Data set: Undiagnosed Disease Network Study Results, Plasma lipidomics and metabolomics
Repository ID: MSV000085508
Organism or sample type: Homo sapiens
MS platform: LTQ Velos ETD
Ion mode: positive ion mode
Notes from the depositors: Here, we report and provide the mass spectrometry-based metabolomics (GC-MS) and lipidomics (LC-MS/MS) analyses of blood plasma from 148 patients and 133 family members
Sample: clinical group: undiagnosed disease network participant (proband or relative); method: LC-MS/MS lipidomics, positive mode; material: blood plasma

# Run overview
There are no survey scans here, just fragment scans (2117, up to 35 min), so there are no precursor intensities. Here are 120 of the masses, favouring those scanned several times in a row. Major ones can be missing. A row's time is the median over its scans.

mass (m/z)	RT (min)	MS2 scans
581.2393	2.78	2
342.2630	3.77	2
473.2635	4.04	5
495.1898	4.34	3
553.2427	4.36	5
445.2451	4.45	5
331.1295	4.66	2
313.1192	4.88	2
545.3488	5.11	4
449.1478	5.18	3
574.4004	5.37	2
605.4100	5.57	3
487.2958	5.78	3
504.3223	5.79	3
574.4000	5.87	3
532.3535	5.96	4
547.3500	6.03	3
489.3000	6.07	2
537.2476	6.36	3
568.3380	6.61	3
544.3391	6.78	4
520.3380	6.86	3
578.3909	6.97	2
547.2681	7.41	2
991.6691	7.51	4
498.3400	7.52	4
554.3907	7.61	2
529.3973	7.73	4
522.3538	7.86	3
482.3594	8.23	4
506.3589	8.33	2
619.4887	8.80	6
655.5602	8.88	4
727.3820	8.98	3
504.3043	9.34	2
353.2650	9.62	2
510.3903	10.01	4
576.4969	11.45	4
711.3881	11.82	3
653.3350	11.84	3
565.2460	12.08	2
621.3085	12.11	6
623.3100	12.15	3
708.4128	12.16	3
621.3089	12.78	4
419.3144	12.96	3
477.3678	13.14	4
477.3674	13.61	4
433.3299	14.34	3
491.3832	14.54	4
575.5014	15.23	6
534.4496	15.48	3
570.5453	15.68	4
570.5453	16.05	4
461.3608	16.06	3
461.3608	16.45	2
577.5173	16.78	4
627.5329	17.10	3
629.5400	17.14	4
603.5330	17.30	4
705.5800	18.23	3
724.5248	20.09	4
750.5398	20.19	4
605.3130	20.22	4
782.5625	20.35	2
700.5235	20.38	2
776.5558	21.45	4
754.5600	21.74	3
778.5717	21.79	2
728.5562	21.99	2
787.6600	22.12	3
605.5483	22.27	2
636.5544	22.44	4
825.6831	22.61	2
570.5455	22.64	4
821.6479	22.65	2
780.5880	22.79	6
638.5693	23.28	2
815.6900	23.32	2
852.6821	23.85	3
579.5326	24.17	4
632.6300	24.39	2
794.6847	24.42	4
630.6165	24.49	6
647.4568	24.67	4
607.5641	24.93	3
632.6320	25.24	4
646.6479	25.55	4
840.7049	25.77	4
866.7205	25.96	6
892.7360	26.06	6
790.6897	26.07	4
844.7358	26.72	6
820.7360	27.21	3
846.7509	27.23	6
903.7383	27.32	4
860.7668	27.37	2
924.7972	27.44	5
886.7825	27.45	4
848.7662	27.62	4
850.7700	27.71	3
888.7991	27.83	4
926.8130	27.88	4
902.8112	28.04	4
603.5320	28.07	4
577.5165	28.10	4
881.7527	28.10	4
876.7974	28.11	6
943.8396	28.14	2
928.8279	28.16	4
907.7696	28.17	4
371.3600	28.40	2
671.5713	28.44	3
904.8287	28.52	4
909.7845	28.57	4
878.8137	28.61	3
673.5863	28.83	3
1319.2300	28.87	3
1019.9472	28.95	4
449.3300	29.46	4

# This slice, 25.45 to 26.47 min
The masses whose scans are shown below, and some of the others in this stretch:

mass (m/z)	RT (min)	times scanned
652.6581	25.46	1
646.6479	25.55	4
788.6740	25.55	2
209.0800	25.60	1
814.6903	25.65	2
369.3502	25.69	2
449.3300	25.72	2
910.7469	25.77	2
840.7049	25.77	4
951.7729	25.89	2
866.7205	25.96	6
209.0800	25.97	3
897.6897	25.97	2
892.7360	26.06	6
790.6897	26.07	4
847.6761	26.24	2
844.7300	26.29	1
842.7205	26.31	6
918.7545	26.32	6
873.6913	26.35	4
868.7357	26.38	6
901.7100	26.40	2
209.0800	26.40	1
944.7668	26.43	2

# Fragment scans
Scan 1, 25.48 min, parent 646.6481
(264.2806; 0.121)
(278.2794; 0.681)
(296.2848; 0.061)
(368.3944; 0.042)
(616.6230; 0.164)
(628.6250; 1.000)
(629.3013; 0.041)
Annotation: Composition C43H84NO2+; not identified further. A better scan would help confirm this. Some main peaks are unassigned, so the spectrum may be mixed.

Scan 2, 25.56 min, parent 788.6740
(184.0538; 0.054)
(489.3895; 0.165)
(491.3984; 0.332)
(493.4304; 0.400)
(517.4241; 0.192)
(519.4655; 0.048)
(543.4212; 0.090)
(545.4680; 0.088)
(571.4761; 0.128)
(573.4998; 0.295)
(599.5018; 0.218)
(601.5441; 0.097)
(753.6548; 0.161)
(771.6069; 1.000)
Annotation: Peaks explained: 599.5018 C39H67O4+, 517.4241 C33H57O4+. Composition C49H90NO6+; not identified further.

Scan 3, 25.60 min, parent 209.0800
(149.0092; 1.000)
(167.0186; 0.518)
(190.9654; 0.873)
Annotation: Tentative composition C11H13O4+. Some main peaks are unassigned, so the spectrum may be mixed.

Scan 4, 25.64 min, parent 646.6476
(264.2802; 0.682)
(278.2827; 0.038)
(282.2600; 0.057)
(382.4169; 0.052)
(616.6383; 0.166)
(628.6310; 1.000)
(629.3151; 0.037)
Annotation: Mass differences fit CH2O to 616.6383. Tentative composition C43H84NO2+. A better scan would help confirm this.

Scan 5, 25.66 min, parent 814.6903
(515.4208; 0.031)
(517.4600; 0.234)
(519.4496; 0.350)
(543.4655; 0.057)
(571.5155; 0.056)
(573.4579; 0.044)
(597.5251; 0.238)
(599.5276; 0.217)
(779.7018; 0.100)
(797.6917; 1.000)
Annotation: Fragments: 597.5251 C40H69O3+, 517.4600 C34H61O3+. Tentative composition C51H92NO6+.

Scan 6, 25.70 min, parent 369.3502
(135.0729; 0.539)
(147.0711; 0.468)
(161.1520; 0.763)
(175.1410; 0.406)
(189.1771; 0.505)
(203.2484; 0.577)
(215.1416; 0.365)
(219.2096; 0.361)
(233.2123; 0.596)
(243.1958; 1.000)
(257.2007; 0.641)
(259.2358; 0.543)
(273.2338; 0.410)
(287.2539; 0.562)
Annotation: Composition C27H45+; not identified further. A better scan would help confirm this. Some main peaks are unassigned, so the spectrum may be mixed.

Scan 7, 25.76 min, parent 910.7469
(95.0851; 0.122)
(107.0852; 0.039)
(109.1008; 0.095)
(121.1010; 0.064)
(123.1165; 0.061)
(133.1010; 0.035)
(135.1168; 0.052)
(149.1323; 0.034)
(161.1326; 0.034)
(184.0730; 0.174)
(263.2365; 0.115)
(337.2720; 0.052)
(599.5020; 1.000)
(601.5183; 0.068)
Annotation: Tentative composition C57H100NO7+.

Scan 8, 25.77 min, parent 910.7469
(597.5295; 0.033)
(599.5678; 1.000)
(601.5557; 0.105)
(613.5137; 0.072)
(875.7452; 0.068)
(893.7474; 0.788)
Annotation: Tentative composition C57H100NO7+. A better scan would help confirm this.

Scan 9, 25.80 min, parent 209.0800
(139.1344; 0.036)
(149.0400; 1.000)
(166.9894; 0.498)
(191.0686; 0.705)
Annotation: Mass differences fit H2O to 191.0686. Ion C11H13O4+, likely [M+H]+ of C11H12O4; structure open. Some main peaks are unassigned, so the spectrum may be mixed.

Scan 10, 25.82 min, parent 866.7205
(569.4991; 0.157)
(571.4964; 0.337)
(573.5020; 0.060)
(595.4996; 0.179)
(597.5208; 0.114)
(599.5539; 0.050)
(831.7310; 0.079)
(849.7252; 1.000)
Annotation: Tentative composition C55H96NO6+.

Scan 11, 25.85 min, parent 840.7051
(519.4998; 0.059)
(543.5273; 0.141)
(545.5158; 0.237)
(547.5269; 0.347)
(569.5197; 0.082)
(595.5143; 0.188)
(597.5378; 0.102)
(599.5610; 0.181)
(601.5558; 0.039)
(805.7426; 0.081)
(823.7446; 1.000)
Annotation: Tentative composition C53H94NO6+.

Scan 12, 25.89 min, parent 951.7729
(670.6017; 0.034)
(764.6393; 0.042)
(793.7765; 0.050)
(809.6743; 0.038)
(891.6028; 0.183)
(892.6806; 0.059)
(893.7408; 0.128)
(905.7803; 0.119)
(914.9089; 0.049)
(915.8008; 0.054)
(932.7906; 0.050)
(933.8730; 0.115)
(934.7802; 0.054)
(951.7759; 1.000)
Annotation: Tentative composition C59H103N2O7+. This ion alone may not settle the call.

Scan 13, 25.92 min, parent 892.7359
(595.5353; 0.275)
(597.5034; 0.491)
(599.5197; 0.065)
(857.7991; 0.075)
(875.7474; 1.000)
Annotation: Tentative composition C57H98NO6+. A better scan would help confirm this. Some main peaks are unassigned, so the spectrum may be mixed.

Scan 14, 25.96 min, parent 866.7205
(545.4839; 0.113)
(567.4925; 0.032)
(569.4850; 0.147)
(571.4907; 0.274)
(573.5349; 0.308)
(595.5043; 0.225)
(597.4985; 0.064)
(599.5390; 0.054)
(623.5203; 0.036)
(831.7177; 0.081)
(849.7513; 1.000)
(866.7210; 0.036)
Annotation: Fragments: 599.5390 C40H71O3+, 571.4907 C34H67O6+. Tentative composition C55H96NO6+.

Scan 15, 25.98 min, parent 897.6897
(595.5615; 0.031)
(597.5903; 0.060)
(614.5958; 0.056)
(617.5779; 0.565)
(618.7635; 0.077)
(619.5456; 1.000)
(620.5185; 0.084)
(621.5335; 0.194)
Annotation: Ion C57H94NaO6+, likely [M+Na]+ of C57H94O6; structure open. A better scan would help confirm this. Estimated probability 0.89.

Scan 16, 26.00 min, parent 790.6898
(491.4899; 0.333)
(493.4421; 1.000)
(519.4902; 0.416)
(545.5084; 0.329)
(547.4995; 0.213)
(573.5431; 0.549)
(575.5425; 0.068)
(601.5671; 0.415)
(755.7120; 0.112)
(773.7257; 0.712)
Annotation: Composition C49H92NO6+; not identified further. A better scan would help confirm this.

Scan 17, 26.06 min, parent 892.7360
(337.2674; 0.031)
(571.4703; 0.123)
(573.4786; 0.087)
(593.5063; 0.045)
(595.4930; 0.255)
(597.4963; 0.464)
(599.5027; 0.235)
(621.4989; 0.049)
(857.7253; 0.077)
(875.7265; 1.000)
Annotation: Elutes with scan 15, and together they fit one molecule, C57H94O6, as [M+Na]+ there and [M+NH4]+ here. So this ion is probably C57H98NO6+.

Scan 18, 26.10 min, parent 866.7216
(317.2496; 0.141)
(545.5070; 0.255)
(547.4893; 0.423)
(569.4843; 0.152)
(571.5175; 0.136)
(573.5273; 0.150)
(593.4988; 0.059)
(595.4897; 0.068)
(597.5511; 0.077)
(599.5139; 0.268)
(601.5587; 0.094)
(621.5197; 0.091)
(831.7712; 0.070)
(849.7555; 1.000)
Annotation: Tentative composition C55H96NO6+.

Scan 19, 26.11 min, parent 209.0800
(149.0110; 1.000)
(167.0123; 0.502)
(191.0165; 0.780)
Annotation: Tentative composition C11H13O4+. A better scan would help confirm this. Some main peaks are unassigned, so the spectrum may be mixed.

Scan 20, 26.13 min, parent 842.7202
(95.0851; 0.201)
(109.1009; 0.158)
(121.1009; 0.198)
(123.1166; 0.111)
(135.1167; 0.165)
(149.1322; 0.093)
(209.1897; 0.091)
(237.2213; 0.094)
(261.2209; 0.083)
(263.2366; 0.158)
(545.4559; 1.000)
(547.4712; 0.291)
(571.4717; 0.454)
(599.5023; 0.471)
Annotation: Level 3: TG 50:5 | C53H92O6 | [M+NH4]+.

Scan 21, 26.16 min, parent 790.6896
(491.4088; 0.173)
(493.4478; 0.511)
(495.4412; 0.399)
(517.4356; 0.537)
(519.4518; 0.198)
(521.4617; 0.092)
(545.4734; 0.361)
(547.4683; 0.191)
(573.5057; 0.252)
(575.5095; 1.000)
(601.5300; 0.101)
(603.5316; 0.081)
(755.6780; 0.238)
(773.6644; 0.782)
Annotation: Composition C49H92NO6+; not identified further. Estimated probability 0.94. Class: Glycerolipids.

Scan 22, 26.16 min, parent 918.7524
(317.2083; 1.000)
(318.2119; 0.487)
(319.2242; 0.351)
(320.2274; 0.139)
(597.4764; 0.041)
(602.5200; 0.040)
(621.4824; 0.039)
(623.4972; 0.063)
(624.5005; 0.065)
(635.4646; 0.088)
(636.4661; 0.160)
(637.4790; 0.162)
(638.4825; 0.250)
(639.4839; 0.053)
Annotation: Tentative composition C59H100NO6+.

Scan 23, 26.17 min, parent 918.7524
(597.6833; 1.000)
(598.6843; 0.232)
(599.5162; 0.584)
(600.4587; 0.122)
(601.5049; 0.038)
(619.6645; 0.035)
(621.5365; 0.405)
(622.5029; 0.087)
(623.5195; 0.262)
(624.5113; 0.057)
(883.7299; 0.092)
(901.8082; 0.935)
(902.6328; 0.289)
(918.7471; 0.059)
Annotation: Tentative composition C59H100NO6+.

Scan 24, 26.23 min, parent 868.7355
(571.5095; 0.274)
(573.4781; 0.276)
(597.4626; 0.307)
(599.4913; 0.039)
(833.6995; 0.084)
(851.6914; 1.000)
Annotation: Composition C55H98NO6+; not identified further. A better scan would help confirm this.

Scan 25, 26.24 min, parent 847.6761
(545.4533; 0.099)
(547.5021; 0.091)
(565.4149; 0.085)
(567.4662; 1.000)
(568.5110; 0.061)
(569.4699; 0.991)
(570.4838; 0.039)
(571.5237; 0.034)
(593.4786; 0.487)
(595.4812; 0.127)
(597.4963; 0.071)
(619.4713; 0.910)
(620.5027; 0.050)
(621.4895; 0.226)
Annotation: Comes out with scan 20, and the two masses fit one molecule, C53H92O6, as [M+NH4]+ there and [M+Na]+ here. So this ion is probably C53H92NaO6+.

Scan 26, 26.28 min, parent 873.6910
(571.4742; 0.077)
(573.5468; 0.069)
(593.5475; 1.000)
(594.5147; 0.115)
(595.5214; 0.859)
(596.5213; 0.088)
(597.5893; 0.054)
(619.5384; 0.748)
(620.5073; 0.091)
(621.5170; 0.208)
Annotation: Ion C55H94NaO6+, likely [M+Na]+ of C55H94O6; structure open. A better scan would help confirm this. Estimated probability 0.91.

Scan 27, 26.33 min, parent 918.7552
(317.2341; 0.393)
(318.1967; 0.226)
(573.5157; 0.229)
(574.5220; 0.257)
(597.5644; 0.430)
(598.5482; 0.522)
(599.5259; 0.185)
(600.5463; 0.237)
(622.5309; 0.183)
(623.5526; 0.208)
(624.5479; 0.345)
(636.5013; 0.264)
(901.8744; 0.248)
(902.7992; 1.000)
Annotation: Composition C59H100NO6+; not identified further. A better scan would help confirm this.

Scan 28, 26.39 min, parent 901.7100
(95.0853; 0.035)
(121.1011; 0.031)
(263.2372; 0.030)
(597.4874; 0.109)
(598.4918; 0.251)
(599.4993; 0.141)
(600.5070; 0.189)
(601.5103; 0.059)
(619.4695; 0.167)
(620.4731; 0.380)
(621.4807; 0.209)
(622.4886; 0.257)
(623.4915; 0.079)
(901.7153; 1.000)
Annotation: Small ions: 121.1011 C9H13+, 95.0853 C7H11+.

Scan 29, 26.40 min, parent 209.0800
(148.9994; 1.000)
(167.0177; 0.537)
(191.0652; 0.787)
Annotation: Ion C11H13O4+, likely [M+H]+ of C11H12O4; structure open. Some main peaks are unassigned, so the spectrum may be mixed.

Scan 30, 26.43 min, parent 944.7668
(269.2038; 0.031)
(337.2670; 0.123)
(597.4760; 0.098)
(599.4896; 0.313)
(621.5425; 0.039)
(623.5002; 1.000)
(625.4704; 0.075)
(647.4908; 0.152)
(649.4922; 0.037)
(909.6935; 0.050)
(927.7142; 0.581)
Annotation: Tentative composition C61H102NO6+. A better scan would help confirm this. Estimated probability 0.86.

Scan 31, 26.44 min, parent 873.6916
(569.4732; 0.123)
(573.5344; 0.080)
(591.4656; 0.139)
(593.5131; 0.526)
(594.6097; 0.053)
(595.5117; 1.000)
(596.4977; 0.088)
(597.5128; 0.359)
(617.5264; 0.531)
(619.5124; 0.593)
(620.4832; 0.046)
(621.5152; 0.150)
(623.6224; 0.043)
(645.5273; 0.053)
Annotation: Composition C55H94NaO6+; not identified further. A better scan would help confirm this.

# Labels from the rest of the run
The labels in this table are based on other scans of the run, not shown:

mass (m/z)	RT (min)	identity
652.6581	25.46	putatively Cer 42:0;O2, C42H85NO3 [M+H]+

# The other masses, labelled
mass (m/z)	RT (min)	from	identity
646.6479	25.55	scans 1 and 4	probably C43H84NO2+ (the spectrum may be mixed)
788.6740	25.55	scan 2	probably C49H90NO6+
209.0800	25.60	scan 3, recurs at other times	tentatively C11H13O4+ (the spectrum may be mixed) (perhaps background, or a peak's tail)
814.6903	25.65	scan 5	tentatively C51H92NO6+
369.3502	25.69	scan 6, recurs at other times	probably C27H45+ (the spectrum may be mixed) (perhaps background, or a peak's tail)
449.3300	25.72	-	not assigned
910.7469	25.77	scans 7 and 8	tentatively C57H100NO7+
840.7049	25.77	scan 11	tentatively C53H94NO6+
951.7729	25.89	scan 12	tentatively C59H103N2O7+
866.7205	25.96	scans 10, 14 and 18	tentatively C55H96NO6+
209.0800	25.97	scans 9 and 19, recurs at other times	probably C11H12O4 [M+H]+ (the spectrum may be mixed) (perhaps background, or a peak's tail)
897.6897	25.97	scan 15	probably C57H94O6 [M+Na]+
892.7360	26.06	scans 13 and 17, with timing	probably [M+NH4]+ of the molecule that gives 897.6897 (C57H94O6)
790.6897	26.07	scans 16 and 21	probably C49H92NO6+
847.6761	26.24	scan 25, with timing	probably [M+Na]+ of the molecule that gives 842.7205 (TG 50:5)
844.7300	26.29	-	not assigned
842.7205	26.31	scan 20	TG 50:5, C53H92O6 [M+NH4]+
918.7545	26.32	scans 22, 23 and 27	tentatively C59H100NO6+
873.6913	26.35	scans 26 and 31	probably C55H94O6 [M+Na]+
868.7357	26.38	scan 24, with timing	probably [M+NH4]+ of the molecule that gives 873.6913 (C55H94O6)
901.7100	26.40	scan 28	not assigned
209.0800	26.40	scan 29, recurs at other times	probably C11H12O4 [M+H]+ (the spectrum may be mixed) (perhaps background, or a peak's tail)
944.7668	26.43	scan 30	tentatively C61H102NO6+

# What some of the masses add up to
- At 25.97 min, 2 masses probably come from one molecule, C57H94O6: 897.6897 [M+Na]+ and 892.7360 [M+NH4]+.
- At 26.31 min, 2 masses probably come from one molecule, TG 50:5 (C53H92O6): 842.7205 [M+NH4]+ and 847.6761 [M+Na]+.
- At 26.35 min, 2 masses probably come from one molecule, C55H94O6: 873.6913 [M+Na]+ and 868.7357 [M+NH4]+.